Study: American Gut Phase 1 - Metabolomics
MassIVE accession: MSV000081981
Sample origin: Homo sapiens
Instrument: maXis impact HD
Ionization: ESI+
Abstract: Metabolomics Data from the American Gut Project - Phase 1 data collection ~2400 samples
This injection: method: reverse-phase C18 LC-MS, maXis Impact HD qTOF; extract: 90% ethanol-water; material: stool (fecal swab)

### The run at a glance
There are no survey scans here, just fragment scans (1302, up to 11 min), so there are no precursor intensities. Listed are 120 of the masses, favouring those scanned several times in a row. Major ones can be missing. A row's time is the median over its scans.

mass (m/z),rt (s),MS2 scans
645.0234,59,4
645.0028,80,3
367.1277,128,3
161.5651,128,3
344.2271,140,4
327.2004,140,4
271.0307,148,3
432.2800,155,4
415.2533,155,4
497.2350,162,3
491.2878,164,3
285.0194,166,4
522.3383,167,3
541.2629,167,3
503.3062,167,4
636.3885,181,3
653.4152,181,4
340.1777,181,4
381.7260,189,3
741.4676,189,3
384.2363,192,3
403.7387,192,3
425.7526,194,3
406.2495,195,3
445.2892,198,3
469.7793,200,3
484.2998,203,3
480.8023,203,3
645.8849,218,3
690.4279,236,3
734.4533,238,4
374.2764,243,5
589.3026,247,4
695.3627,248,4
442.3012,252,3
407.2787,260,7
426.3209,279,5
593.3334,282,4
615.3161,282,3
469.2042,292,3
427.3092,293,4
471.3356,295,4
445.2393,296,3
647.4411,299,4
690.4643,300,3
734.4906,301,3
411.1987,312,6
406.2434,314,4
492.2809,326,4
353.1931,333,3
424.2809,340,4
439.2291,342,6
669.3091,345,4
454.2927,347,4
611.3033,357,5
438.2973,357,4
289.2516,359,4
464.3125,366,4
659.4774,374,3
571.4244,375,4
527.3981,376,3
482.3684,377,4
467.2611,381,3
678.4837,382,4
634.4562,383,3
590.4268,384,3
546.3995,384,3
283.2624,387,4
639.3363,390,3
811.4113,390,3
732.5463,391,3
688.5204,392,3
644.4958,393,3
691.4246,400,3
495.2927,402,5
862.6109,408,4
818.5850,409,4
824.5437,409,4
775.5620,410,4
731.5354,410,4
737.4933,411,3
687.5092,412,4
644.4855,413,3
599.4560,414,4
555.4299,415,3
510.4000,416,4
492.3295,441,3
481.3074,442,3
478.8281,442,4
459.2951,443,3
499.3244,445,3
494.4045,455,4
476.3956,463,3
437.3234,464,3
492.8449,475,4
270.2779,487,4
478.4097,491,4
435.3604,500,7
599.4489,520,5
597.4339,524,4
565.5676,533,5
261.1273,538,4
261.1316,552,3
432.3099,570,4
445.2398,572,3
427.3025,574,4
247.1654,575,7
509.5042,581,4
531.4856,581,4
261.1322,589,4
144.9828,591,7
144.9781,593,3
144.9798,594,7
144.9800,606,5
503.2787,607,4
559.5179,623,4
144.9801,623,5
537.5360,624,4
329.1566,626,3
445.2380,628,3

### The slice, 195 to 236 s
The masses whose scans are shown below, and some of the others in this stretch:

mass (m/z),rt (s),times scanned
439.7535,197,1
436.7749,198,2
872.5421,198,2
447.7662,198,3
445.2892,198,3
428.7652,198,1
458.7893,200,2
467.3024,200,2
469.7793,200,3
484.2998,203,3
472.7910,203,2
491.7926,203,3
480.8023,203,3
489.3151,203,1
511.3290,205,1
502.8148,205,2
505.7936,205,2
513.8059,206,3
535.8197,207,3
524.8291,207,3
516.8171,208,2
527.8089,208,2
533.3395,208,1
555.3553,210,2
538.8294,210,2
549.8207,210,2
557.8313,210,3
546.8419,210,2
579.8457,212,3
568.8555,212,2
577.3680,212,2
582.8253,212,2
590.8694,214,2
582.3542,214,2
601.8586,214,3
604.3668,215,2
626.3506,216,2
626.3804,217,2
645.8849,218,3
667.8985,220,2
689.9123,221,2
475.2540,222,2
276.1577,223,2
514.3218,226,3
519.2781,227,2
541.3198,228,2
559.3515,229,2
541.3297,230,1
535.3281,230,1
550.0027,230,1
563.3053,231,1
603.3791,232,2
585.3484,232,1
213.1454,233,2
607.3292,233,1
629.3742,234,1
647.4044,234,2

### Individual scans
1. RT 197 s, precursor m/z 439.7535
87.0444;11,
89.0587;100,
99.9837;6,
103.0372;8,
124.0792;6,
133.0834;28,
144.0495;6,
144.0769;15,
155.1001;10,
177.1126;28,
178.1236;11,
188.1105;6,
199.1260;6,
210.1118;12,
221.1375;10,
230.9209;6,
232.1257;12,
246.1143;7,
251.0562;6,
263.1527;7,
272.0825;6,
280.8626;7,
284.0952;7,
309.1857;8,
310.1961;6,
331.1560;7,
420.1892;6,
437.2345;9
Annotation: Small ions: 89.0587 C4H9O2+, 87.0444 C4H7O2+.

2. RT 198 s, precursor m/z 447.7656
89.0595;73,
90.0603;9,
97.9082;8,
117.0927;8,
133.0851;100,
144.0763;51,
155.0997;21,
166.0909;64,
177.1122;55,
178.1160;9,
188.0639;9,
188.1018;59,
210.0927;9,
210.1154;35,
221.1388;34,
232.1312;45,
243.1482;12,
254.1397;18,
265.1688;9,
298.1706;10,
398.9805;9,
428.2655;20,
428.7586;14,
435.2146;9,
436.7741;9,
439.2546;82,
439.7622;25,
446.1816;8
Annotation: Small ions: 144.0763 C5H10N3O2+, 89.0595 C4H9O2+.

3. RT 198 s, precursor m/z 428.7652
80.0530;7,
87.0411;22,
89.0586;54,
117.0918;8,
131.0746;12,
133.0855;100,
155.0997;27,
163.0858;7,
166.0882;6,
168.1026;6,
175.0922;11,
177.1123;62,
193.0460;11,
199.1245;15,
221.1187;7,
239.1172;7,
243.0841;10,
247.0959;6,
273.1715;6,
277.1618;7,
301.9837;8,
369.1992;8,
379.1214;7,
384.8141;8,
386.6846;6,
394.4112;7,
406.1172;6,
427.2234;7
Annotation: Small ions: 168.1026 C9H14NO2+, 89.0586 C4H9O2+.

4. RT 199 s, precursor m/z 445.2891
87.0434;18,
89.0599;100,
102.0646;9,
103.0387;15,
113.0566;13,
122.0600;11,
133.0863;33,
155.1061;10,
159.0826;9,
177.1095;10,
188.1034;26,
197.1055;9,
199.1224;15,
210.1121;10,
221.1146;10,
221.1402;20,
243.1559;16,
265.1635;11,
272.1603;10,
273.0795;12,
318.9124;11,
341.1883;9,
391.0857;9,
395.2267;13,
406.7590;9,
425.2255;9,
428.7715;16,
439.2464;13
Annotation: Small ions: 133.0863 C6H13O3+, 122.0600 C7H8NO+, 103.0387 C4H7O3+, 89.0599 C4H9O2+, 87.0434 C4H7O2+.

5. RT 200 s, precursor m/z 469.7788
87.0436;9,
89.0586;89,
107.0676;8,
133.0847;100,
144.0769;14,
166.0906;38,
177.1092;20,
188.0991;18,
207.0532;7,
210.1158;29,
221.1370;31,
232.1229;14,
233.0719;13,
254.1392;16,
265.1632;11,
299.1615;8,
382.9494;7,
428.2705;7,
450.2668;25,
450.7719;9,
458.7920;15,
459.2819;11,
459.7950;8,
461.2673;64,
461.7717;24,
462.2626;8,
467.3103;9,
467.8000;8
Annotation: Small ions: 89.0586 C4H9O2+, 87.0436 C4H7O2+.

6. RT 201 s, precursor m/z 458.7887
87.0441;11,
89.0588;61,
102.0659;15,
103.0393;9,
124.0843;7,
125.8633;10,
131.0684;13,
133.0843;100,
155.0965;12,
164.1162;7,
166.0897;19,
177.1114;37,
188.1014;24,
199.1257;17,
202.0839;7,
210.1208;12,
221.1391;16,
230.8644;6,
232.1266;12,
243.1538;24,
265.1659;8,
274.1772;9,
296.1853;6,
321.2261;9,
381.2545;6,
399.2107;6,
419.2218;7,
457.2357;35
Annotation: Small ions: 103.0393 C4H7O3+, 89.0588 C4H9O2+, 87.0441 C4H7O2+.

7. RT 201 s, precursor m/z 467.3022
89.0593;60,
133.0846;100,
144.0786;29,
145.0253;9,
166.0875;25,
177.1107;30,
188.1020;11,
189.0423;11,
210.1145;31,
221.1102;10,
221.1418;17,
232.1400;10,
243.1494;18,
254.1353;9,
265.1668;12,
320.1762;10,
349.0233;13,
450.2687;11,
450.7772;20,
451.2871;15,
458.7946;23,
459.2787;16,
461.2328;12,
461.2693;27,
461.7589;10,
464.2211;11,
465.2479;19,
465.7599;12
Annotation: Best ion formula, uncertain: C26H43O7+. A better scan would help confirm this. Some main peaks are unassigned, so the spectrum may be mixed.

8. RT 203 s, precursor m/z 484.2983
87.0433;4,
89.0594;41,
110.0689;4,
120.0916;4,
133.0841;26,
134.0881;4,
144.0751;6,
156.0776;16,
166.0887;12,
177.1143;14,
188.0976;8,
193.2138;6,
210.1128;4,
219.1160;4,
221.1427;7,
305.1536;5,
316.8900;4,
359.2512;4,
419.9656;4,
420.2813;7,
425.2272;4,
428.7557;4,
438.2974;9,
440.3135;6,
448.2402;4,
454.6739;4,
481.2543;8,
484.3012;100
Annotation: Neutral losses: CH2O2 + H2O to 420.2813. Small ions: 89.0594 C4H9O2+, 87.0433 C4H7O2+.

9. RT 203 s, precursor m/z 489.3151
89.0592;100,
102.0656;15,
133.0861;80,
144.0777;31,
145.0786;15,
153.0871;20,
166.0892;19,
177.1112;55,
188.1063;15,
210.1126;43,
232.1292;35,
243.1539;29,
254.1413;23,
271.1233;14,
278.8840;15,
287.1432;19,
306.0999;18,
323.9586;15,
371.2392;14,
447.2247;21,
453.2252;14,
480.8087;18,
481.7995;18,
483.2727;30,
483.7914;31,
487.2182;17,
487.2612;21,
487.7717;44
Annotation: Small ions: 133.0861 C6H13O3+, 102.0656 C3H8N3O+, 89.0592 C4H9O2+.

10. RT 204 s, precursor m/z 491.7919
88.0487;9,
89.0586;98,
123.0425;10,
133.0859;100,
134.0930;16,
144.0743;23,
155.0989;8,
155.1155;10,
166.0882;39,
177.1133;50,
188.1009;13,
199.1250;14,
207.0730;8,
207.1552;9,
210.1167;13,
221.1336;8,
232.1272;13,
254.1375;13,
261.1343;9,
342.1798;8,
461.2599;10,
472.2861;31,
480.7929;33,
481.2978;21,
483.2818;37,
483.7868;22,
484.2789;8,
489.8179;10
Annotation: Small ions: 133.0859 C6H13O3+, 89.0586 C4H9O2+.

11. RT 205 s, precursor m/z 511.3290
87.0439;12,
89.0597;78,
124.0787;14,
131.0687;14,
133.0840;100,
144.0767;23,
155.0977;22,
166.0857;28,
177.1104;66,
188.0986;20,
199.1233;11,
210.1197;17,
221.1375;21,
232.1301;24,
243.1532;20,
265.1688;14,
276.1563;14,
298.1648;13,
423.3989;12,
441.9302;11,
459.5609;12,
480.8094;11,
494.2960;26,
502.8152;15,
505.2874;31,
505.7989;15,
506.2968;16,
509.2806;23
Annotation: Best ion formula, uncertain: C28H47O8+. A better scan would help confirm this. Some main peaks are unassigned, so the spectrum may be mixed.

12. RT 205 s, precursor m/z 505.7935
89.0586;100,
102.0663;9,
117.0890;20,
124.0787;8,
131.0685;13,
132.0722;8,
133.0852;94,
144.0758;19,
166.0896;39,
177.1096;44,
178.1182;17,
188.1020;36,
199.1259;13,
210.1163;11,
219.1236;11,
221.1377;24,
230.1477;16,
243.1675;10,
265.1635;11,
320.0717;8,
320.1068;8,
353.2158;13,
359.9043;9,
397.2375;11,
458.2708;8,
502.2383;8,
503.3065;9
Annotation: Small ions: 144.0758 C5H10N3O2+, 89.0586 C4H9O2+.

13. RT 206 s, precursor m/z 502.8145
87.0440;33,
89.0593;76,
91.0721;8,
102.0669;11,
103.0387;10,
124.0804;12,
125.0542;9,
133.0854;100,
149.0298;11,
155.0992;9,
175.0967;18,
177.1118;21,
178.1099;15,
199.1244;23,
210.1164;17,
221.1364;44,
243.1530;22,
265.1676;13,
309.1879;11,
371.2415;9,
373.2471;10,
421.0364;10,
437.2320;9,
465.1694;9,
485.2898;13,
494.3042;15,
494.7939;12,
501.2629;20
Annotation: Small ions: 103.0387 C4H7O3+, 89.0593 C4H9O2+, 87.0440 C4H7O2+.

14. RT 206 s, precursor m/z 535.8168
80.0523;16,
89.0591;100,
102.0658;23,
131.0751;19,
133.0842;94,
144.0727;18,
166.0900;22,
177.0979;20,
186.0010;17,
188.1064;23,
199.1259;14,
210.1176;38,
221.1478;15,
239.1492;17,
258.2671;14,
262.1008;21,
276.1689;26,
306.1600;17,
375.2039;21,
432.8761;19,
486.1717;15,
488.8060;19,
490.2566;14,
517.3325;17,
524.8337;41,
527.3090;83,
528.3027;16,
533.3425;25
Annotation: Small ions: 102.0658 C3H8N3O+, 89.0591 C4H9O2+.

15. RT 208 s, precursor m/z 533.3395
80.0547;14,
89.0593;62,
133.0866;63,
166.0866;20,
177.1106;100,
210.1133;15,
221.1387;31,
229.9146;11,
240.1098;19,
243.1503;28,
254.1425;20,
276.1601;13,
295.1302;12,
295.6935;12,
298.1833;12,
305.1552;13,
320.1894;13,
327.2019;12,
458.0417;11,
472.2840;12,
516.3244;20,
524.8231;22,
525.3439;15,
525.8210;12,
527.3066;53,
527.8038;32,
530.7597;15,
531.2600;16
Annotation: Small ions: 133.0866 C6H13O3+, 89.0593 C4H9O2+.

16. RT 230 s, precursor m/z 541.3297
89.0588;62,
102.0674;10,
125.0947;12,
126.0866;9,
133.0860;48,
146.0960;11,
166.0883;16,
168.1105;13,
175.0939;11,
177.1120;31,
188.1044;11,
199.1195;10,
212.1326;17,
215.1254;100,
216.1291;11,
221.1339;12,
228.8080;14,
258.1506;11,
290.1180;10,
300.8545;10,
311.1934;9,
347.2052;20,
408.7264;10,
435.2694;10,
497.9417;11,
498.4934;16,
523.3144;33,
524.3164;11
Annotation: Small ions: 146.0960 C10H12N+, 133.0860 C6H13O3+, 89.0588 C4H9O2+.

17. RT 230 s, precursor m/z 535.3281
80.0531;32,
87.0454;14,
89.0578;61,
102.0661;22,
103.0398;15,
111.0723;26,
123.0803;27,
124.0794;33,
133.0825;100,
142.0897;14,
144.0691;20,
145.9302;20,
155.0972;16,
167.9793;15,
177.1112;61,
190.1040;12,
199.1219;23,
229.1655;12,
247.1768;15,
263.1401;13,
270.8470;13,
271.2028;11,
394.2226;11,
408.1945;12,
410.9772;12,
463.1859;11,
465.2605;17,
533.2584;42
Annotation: Best ion formula, uncertain: C30H47O8+. A better scan would help confirm this. Some main peaks are unassigned, so the spectrum may be mixed.

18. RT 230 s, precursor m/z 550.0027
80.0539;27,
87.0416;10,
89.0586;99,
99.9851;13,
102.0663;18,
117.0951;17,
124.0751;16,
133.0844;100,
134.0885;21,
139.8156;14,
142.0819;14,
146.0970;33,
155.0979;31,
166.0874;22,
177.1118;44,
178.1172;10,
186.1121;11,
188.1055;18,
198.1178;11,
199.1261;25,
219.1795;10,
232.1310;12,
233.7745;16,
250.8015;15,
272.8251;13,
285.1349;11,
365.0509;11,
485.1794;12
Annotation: Small ions: 146.0970 C10H12N+, 89.0586 C4H9O2+.

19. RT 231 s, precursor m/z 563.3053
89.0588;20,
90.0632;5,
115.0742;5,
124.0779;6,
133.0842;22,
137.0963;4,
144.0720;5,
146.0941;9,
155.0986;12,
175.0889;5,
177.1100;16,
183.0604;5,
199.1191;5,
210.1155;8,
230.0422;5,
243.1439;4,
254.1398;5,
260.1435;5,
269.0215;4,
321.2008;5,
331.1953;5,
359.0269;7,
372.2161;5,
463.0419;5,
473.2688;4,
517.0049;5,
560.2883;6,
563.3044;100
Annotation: Ion formula C25H48NaO12+; adduct and structure open. This ion alone may not settle the call.

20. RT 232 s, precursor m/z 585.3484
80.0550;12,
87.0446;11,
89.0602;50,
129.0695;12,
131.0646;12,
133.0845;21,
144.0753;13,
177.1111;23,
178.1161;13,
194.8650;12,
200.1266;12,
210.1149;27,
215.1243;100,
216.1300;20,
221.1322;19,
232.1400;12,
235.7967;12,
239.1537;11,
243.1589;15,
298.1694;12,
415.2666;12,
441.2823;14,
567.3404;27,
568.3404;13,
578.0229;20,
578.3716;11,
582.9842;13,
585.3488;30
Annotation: Best ion formula, uncertain: C27H53O13+. A better scan would help confirm this. Some main peaks are unassigned, so the spectrum may be mixed.

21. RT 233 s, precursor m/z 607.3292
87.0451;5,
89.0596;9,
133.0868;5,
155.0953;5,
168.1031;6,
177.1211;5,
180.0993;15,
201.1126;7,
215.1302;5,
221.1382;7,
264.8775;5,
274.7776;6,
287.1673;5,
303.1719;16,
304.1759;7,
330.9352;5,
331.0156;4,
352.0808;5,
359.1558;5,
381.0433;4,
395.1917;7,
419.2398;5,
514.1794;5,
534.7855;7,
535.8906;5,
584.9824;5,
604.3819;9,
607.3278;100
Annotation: Best ion formula, uncertain: C29H51O13+. A better scan would help confirm this.

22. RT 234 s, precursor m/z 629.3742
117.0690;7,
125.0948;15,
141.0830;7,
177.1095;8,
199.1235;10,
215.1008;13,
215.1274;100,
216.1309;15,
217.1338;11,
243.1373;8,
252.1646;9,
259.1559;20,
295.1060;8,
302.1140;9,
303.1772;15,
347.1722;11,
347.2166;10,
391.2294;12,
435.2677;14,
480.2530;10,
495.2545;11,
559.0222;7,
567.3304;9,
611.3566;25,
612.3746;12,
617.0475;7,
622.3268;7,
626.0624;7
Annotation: Best ion formula, uncertain: C29H57O14+. A better scan would help confirm this.

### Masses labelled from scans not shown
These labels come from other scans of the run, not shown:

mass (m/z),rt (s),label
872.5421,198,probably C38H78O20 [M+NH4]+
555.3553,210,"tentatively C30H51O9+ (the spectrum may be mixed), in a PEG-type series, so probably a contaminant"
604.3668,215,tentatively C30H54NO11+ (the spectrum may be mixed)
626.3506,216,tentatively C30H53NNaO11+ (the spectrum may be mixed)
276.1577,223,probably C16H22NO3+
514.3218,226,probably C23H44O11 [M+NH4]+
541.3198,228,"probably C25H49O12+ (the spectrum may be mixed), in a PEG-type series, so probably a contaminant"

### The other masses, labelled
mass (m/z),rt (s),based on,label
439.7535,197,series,"likely a PEG-type polymer or detergent, one of a series with steps of C2H4O"
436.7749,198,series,"likely a PEG-type polymer or detergent, one of a series with steps of C2H4O"
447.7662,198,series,"likely a PEG-type polymer or detergent, one of a series with steps of C2H4O"
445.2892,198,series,"likely a PEG-type polymer or detergent, one of a series with steps of C2H4O"
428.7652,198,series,"likely a PEG-type polymer or detergent, one of a series with steps of C2H4O"
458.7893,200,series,"likely a PEG-type polymer or detergent, one of a series with steps of C2H4O"
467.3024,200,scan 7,"tentatively C26H43O7+ (the spectrum may be mixed), in a PEG-type series, so probably a contaminant"
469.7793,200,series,"likely a PEG-type polymer or detergent, one of a series with steps of C2H4O"
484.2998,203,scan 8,unknown
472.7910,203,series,"likely a PEG-type polymer or detergent, one of a series with steps of C2H4O"
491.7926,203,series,"likely a PEG-type polymer or detergent, one of a series with steps of C2H4O"
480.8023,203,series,"likely a PEG-type polymer or detergent, one of a series with steps of C2H4O"
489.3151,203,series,"likely a PEG-type polymer or detergent, one of a series with steps of C2H4O"
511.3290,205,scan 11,"tentatively C28H47O8+ (the spectrum may be mixed), in a PEG-type series, so probably a contaminant"
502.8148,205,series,"likely a PEG-type polymer or detergent, one of a series with steps of C2H4O"
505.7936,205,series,"likely a PEG-type polymer or detergent, one of a series with steps of C2H4O"
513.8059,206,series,"likely a PEG-type polymer or detergent, one of a series with steps of C2H4O"
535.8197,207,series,"likely a PEG-type polymer or detergent, one of a series with steps of C2H4O"
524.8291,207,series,"likely a PEG-type polymer or detergent, one of a series with steps of C2H4O"
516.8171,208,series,"likely a PEG-type polymer or detergent, one of a series with steps of C2H4O"
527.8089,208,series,"likely a PEG-type polymer or detergent, one of a series with steps of C2H4O"
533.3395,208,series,"likely a PEG-type polymer or detergent, one of a series with steps of C2H4O"
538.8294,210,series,"likely a PEG-type polymer or detergent, one of a series with steps of C2H4O"
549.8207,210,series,"likely a PEG-type polymer or detergent, one of a series with steps of C2H4O"
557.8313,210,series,"likely a PEG-type polymer or detergent, one of a series with steps of C2H4O"
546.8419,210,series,"likely a PEG-type polymer or detergent, one of a series with steps of C2H4O"
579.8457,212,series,"likely a PEG-type polymer or detergent, one of a series with steps of C2H4O"
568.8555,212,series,"likely a PEG-type polymer or detergent, one of a series with steps of C2H4O"
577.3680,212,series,"likely a PEG-type polymer or detergent, one of a series with steps of C2H4O"
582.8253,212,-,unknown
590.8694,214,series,"likely a PEG-type polymer or detergent, one of a series with steps of C2H4O"
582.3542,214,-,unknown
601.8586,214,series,"likely a PEG-type polymer or detergent, one of a series with steps of C2H4O"
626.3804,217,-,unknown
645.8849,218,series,"likely a PEG-type polymer or detergent, one of a series with steps of C2H4O"
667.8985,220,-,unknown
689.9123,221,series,"likely a PEG-type polymer or detergent, one of a series with steps of C2H4O"
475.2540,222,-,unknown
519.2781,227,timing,probably [M+Na]+ of the molecule that gives 514.3218 (C23H44O11)
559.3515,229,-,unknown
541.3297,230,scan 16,unknown
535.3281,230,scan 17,tentatively C30H47O8+ (the spectrum may be mixed)
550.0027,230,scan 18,unknown
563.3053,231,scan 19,probably C25H48NaO12+
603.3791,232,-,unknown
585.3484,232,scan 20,"tentatively C27H53O13+ (the spectrum may be mixed), in a PEG-type series, so probably a contaminant"
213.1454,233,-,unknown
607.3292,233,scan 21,tentatively C29H51O13+
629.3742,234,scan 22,"tentatively C29H57O14+, in a PEG-type series, so probably a contaminant"
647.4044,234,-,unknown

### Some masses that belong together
- At 226 s, 2 masses probably come from one molecule, C23H44O11: 514.3218 [M+NH4]+ and 519.2781 [M+Na]+.